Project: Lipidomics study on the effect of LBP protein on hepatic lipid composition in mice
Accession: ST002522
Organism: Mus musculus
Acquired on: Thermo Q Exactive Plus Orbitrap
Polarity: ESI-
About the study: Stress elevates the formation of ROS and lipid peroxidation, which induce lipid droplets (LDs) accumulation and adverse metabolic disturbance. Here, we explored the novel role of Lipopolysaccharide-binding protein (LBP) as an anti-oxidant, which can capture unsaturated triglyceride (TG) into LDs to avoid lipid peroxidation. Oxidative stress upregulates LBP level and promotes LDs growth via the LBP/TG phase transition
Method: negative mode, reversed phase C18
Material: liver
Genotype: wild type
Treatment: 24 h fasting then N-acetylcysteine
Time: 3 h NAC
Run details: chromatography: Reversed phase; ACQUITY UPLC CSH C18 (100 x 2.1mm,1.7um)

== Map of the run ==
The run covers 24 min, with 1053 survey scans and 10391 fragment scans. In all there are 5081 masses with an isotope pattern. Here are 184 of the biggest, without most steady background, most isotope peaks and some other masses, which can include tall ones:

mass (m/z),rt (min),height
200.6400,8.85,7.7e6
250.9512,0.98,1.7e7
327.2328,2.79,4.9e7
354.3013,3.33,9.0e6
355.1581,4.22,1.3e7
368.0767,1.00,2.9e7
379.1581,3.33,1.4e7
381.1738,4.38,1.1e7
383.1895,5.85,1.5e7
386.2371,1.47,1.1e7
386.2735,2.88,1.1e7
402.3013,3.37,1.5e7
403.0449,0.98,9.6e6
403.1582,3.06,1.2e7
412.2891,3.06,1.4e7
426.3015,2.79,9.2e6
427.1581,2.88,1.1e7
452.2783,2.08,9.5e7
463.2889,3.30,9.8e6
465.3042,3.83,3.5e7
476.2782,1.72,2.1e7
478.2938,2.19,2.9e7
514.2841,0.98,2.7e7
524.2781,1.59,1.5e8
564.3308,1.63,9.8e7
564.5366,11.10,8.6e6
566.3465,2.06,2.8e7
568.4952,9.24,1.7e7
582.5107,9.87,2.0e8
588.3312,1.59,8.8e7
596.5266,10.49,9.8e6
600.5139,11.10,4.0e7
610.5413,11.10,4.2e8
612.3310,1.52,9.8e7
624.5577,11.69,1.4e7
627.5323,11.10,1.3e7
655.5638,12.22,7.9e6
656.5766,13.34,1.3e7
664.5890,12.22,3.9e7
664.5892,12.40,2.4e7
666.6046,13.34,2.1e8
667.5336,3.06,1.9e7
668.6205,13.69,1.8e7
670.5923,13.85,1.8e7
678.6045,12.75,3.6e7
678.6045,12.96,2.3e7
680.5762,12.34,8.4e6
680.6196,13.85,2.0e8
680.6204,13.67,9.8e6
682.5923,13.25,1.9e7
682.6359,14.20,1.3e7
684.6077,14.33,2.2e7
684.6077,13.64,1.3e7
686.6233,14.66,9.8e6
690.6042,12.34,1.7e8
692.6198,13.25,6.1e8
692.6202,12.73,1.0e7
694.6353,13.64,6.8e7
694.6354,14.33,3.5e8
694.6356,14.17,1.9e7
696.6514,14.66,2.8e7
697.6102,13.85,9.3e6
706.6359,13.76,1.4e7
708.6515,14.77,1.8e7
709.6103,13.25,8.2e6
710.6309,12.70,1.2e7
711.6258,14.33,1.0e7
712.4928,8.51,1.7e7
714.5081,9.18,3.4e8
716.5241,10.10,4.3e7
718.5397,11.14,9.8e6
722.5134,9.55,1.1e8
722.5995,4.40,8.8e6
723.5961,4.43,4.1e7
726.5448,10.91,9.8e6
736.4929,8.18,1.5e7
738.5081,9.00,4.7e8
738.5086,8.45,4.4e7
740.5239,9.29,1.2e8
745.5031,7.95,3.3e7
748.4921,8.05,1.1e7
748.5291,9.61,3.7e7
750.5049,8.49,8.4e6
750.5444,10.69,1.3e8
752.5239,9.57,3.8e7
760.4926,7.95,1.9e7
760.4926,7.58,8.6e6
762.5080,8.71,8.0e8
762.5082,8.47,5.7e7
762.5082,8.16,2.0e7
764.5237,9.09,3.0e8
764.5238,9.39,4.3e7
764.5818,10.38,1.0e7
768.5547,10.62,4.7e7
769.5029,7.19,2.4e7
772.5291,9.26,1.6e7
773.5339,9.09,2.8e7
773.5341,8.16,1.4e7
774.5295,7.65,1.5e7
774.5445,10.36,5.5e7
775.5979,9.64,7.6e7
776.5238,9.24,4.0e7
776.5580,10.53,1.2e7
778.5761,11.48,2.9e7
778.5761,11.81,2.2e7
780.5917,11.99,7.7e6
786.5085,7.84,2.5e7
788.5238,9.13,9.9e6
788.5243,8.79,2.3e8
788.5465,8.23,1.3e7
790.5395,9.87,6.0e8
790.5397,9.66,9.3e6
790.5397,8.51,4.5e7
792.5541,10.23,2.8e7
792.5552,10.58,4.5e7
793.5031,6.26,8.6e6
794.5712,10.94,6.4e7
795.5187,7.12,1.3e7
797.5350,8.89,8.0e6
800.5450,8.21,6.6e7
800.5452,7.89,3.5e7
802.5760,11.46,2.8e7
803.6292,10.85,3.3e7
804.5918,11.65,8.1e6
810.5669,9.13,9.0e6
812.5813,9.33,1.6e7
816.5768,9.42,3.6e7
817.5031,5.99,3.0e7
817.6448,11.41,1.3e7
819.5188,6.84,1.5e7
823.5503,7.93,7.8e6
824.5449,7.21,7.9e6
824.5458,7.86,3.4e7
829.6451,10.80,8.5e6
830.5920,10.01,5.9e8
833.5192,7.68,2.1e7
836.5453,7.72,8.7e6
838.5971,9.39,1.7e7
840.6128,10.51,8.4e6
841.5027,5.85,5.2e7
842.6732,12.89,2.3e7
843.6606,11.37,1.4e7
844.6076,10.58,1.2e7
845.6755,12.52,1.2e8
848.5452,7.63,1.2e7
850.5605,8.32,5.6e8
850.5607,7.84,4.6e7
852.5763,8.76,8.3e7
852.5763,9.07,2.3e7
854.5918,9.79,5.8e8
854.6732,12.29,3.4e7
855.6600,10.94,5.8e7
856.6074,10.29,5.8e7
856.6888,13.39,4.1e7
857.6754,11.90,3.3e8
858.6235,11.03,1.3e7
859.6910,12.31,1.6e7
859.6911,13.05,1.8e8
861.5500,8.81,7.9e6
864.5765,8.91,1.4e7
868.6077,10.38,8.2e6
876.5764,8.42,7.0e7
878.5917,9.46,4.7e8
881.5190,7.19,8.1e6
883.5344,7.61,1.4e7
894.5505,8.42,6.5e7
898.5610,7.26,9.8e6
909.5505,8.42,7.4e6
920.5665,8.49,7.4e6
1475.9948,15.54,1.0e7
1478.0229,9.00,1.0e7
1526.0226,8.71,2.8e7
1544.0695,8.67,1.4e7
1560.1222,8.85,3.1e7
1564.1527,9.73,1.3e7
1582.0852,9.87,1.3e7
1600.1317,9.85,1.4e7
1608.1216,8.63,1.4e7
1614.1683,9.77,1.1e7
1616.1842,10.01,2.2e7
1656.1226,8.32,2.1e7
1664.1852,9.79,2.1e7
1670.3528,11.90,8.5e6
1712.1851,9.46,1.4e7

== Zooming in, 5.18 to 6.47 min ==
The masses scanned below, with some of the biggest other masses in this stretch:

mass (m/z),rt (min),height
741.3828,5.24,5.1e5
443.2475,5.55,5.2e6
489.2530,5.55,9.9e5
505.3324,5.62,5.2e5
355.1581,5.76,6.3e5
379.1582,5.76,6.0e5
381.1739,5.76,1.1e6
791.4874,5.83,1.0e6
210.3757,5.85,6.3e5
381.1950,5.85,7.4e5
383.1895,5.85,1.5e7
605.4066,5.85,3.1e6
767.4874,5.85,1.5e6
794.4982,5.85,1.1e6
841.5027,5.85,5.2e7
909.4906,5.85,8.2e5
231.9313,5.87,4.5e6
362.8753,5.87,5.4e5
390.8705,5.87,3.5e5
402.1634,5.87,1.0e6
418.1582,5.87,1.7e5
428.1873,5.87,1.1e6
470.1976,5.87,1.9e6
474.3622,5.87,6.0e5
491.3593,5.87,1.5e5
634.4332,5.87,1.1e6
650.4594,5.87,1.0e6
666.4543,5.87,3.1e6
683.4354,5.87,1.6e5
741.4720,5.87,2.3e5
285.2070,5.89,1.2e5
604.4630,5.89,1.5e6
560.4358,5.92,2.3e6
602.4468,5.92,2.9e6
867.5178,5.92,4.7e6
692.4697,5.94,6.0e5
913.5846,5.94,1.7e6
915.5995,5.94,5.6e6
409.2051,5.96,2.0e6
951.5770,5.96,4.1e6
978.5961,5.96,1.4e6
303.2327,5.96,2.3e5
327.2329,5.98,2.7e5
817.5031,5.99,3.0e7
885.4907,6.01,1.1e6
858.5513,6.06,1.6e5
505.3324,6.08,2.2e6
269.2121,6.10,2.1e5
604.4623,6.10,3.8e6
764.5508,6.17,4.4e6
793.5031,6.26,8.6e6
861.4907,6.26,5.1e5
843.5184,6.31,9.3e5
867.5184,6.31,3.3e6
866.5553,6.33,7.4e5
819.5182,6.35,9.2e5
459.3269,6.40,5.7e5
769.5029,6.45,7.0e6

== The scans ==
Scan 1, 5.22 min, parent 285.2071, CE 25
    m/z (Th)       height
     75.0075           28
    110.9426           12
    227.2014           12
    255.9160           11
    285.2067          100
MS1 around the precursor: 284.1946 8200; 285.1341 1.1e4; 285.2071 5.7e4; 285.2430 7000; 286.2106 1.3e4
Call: Likely formula C16H30O4 ([M-H]-, ion C16H29O4-).

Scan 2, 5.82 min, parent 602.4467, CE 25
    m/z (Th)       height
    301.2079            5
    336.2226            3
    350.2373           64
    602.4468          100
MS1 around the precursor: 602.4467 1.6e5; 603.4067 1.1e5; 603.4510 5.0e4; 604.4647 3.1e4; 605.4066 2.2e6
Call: Ion formula probably C33H64NO6S-.
Annotated peaks: 602.4468 C33H64NO6S- (precursor); 350.2373 C17H36NO4S-

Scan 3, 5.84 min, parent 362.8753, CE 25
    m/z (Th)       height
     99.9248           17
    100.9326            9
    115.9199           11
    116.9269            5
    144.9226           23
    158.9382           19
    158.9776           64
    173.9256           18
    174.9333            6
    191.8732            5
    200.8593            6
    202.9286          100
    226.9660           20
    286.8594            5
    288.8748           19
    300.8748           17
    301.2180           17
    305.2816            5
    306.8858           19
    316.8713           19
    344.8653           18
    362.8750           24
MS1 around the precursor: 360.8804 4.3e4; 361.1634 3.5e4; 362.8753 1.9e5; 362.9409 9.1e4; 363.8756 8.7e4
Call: Reads as inorganic or metal-containing ion.

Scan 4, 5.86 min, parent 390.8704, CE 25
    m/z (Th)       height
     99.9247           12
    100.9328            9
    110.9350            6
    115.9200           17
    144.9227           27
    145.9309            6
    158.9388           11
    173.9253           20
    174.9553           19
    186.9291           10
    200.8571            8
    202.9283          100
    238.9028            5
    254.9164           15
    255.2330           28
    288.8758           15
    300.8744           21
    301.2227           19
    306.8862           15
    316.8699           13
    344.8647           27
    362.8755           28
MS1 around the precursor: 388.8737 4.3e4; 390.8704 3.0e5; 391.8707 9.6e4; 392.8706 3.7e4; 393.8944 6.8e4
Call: Reads as inorganic or metal-containing ion.

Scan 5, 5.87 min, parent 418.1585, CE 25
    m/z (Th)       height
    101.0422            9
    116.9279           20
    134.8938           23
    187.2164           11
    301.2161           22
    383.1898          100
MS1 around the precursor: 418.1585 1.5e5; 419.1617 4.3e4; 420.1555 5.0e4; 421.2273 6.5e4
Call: Tentative formulas, best first: C26H25ClNO2-, score 0.14. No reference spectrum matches.

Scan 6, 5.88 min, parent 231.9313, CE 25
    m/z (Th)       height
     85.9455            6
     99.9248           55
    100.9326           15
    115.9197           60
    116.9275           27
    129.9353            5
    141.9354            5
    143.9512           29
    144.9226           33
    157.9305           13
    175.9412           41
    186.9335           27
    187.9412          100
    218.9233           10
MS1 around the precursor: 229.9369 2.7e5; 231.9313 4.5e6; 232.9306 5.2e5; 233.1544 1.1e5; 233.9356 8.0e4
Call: Reads as inorganic or metal-containing ion.

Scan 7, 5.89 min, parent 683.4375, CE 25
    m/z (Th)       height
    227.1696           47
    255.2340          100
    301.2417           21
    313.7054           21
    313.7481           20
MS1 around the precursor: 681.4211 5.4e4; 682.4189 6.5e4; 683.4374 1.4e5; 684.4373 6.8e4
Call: Composition C37H63O11-; not identified further.

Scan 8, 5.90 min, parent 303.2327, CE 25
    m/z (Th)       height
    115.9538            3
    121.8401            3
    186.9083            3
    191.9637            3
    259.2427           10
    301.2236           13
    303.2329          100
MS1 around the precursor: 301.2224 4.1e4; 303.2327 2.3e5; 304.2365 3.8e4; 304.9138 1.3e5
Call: Ion formula probably C20H31O2-. May be an in-source fragment.

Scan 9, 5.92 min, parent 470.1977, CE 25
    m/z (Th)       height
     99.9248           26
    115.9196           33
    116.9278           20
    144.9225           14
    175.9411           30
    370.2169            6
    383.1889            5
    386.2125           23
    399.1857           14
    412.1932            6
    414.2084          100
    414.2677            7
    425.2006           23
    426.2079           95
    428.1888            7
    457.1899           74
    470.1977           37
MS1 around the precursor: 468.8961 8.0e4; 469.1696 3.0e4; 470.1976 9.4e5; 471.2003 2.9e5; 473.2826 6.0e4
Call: Ion formula probably C29H28NO5-.

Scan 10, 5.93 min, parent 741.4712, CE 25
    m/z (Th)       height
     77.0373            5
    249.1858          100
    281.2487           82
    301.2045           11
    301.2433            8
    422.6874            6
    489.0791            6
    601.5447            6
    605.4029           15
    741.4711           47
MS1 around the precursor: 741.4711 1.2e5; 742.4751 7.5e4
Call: Likely formula C40H71O10P ([M-H]-, ion C40H70O10P-). Class: Glycerophospholipids.
Annotated peaks: 741.4711 C40H70O10P- (precursor); 281.2487 C18H33O2-; 249.1858 C16H25O2-

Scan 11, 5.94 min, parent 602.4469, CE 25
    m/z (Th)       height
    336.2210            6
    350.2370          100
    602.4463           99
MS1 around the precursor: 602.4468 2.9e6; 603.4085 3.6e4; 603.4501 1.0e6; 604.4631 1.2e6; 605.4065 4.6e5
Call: Likely formula C33H65NO6S ([M-H]-, ion C33H64NO6S-). Class: Fatty Acyls.
Annotated peaks: 602.4463 C33H64NO6S- (precursor); 350.2370 C17H36NO4S-; 336.2210 C16H34NO4S-

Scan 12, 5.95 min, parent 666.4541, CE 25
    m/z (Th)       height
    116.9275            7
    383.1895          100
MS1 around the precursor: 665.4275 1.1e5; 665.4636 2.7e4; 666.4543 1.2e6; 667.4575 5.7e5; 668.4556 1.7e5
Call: Tentative formulas, best first: C44H60NO4-, score 0.14. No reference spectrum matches.

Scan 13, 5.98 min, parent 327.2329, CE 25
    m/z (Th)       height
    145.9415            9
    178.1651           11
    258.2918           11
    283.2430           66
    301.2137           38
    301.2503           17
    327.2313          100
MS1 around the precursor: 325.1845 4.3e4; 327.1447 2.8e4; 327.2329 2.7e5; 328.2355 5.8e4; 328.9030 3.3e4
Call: Ion formula probably C22H31O2-. May be an in-source fragment.

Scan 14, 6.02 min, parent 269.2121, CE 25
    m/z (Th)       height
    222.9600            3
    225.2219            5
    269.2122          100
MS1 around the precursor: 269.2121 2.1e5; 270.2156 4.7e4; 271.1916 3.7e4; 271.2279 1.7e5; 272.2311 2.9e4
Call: Composition C16H29O3-; not identified further. A better scan would help confirm this.
Annotated peaks: 269.2122 C16H29O3- (precursor); 225.2219 C15H29O-

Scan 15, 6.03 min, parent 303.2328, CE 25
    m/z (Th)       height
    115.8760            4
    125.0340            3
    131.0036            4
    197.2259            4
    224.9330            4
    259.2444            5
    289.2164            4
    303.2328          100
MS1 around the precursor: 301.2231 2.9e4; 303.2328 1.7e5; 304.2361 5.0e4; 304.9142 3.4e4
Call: Composition C20H31O2-; not identified further. A better scan would help confirm this.

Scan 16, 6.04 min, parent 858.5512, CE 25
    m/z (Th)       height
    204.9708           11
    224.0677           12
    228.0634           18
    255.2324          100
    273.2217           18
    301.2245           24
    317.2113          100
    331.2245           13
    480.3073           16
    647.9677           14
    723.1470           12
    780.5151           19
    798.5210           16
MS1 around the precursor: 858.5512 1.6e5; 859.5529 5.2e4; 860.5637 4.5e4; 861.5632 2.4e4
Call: Probably PC 36:4;O2, C44H80NO10P, as [M+HCOO]-.
Annotated peaks: 317.2113 C20H29O3-; 273.2217 C19H29O-; 255.2324 C16H31O2-; 228.0634 C6H15NO6P-

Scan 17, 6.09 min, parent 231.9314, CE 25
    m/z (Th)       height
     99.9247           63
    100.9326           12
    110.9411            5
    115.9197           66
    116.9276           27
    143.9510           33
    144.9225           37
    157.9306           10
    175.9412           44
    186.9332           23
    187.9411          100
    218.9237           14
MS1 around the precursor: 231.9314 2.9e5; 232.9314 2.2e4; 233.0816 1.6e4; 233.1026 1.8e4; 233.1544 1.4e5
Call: Reads as inorganic or metal-containing ion.

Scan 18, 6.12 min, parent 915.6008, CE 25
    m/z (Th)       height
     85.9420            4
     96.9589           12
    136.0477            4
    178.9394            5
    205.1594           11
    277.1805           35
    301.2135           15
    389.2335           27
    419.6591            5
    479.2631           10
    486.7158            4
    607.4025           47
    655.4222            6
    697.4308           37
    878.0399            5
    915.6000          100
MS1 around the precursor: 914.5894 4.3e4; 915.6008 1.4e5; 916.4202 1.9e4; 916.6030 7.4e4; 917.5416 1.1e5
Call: Composition C56H83O10-; not identified further. Class: Benzene and substituted derivatives.
Annotated peaks: 915.6000 C56H83O10- (precursor); 697.4308 C41H61O9-; 655.4222 C39H59O8-; 389.2335 C23H33O5-; 277.1805 C17H25O3-; 205.1594 C14H21O-

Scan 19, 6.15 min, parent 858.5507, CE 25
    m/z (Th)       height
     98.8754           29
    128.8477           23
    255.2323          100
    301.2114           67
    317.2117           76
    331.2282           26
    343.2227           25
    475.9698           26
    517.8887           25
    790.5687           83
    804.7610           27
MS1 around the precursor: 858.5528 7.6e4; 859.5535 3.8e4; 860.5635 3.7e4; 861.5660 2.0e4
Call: Tentatively the lipid PC 36:4;O2 (C44H80NO10P, [M+HCOO]-).

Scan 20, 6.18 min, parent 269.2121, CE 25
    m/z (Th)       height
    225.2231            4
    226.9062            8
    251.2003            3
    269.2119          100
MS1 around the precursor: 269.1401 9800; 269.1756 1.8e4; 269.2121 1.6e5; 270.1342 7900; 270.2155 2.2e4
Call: Composition C16H29O3-; not identified further.

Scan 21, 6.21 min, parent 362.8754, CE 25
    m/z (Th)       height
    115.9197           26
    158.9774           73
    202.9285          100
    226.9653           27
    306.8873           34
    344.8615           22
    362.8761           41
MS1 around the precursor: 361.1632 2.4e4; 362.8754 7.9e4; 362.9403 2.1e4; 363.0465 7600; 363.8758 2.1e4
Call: Reads as inorganic or metal-containing ion.

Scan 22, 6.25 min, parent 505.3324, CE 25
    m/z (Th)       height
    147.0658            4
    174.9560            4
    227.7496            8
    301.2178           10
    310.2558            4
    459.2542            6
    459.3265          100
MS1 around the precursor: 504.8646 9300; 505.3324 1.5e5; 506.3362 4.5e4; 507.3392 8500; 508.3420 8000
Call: Ion formula probably C33H45O4-.
Annotated peaks: 459.3265 C32H43O2-; 301.2178 C20H29O2-; 147.0658 C6H11O4-

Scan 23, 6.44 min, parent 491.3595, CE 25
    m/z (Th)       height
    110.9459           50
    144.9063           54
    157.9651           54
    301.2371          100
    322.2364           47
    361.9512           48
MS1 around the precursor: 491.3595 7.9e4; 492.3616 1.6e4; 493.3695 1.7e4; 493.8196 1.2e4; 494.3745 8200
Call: Ion formula probably C26H51O8-. Much of the strong signal is not assigned to this ion.

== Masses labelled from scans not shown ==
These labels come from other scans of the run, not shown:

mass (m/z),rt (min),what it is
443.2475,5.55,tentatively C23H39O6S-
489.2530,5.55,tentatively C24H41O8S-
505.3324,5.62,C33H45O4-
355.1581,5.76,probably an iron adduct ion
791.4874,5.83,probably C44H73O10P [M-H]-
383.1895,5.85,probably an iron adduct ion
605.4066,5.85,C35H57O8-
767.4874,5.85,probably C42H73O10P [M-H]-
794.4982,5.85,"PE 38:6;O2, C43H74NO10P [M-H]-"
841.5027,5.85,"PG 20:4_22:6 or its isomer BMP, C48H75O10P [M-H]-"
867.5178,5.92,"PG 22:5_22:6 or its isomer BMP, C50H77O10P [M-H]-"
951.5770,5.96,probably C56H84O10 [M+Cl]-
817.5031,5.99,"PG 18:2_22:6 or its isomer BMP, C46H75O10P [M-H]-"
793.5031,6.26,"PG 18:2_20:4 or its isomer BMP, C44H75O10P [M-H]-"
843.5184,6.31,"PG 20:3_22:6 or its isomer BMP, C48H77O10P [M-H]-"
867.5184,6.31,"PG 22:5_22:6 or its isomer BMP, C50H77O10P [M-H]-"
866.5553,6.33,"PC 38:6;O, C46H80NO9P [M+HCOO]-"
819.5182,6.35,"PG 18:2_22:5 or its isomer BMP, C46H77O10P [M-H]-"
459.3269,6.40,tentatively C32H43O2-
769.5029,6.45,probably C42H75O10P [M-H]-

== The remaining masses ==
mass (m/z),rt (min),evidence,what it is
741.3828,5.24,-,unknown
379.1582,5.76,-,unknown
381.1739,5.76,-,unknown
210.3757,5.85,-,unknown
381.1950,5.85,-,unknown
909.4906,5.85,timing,probably [M-H+HCOONa]- of the molecule that gives 841.5027 (PG 20:4_22:6 or its isomer BMP)
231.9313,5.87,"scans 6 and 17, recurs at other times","probably an inorganic or metal-containing ion (perhaps background, or a peak's tail)"
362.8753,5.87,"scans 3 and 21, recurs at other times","probably an inorganic or metal-containing ion (perhaps background, or a peak's tail)"
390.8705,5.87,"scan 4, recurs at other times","probably an inorganic or metal-containing ion (perhaps background, or a peak's tail)"
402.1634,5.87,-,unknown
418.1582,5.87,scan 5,unknown
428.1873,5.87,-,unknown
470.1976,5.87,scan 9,tentatively C29H28NO5-
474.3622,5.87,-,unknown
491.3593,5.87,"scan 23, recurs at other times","tentatively C26H51O8- (the spectrum may be mixed) (perhaps background, or a peak's tail)"
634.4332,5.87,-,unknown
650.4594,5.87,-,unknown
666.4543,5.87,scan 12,unknown
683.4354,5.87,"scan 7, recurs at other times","probably C37H63O11- (perhaps background, or a peak's tail)"
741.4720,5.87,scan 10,probably C40H71O10P [M-H]-
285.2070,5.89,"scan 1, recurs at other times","probably C16H30O4 [M-H]- (perhaps background, or a peak's tail)"
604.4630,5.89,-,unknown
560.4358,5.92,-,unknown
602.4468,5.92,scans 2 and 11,probably C33H65NO6S [M-H]-
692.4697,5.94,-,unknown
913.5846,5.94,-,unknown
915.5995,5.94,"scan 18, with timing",probably [M-H]- of the molecule that gives 951.5770 (C56H84O10)
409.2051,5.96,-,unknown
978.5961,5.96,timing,probably [M+NO3]- of the molecule that gives 951.5770 (C56H84O10)
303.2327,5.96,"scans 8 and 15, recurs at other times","tentatively C20H31O2- (perhaps background, or a peak's tail)"
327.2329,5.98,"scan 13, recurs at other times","tentatively C22H31O2- (perhaps background, or a peak's tail)"
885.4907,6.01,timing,probably [M-H+HCOONa]- of the molecule that gives 817.5031 (PG 18:2_22:6 or its isomer BMP)
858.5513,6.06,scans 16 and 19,"likely PC 36:4;O2, C44H80NO10P [M+HCOO]-"
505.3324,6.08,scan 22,tentatively C33H45O4-
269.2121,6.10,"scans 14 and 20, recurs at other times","probably C16H29O3- (perhaps background, or a peak's tail)"
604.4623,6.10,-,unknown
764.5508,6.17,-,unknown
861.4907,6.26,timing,probably [M-H+HCOONa]- of the molecule that gives 793.5031 (PG 18:2_20:4 or its isomer BMP)

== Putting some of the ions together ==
- At 5.85 min, 2 masses probably come from one molecule, PG 20:4_22:6 or its isomer BMP (C48H75O10P): 841.5027 [M-H]- and 909.4906 [M-H+HCOONa]-.
- At 5.96 min, 3 masses probably come from one molecule, C56H84O10: 951.5770 [M+Cl]-, 915.5995 [M-H]- and 978.5961 [M+NO3]-.
- At 5.99 min, 2 masses probably come from one molecule, PG 18:2_22:6 or its isomer BMP (C46H75O10P): 817.5031 [M-H]- and 885.4907 [M-H+HCOONa]-.
- At 6.26 min, 2 masses probably come from one molecule, PG 18:2_20:4 or its isomer BMP (C44H75O10P): 793.5031 [M-H]- and 861.4907 [M-H+HCOONa]-.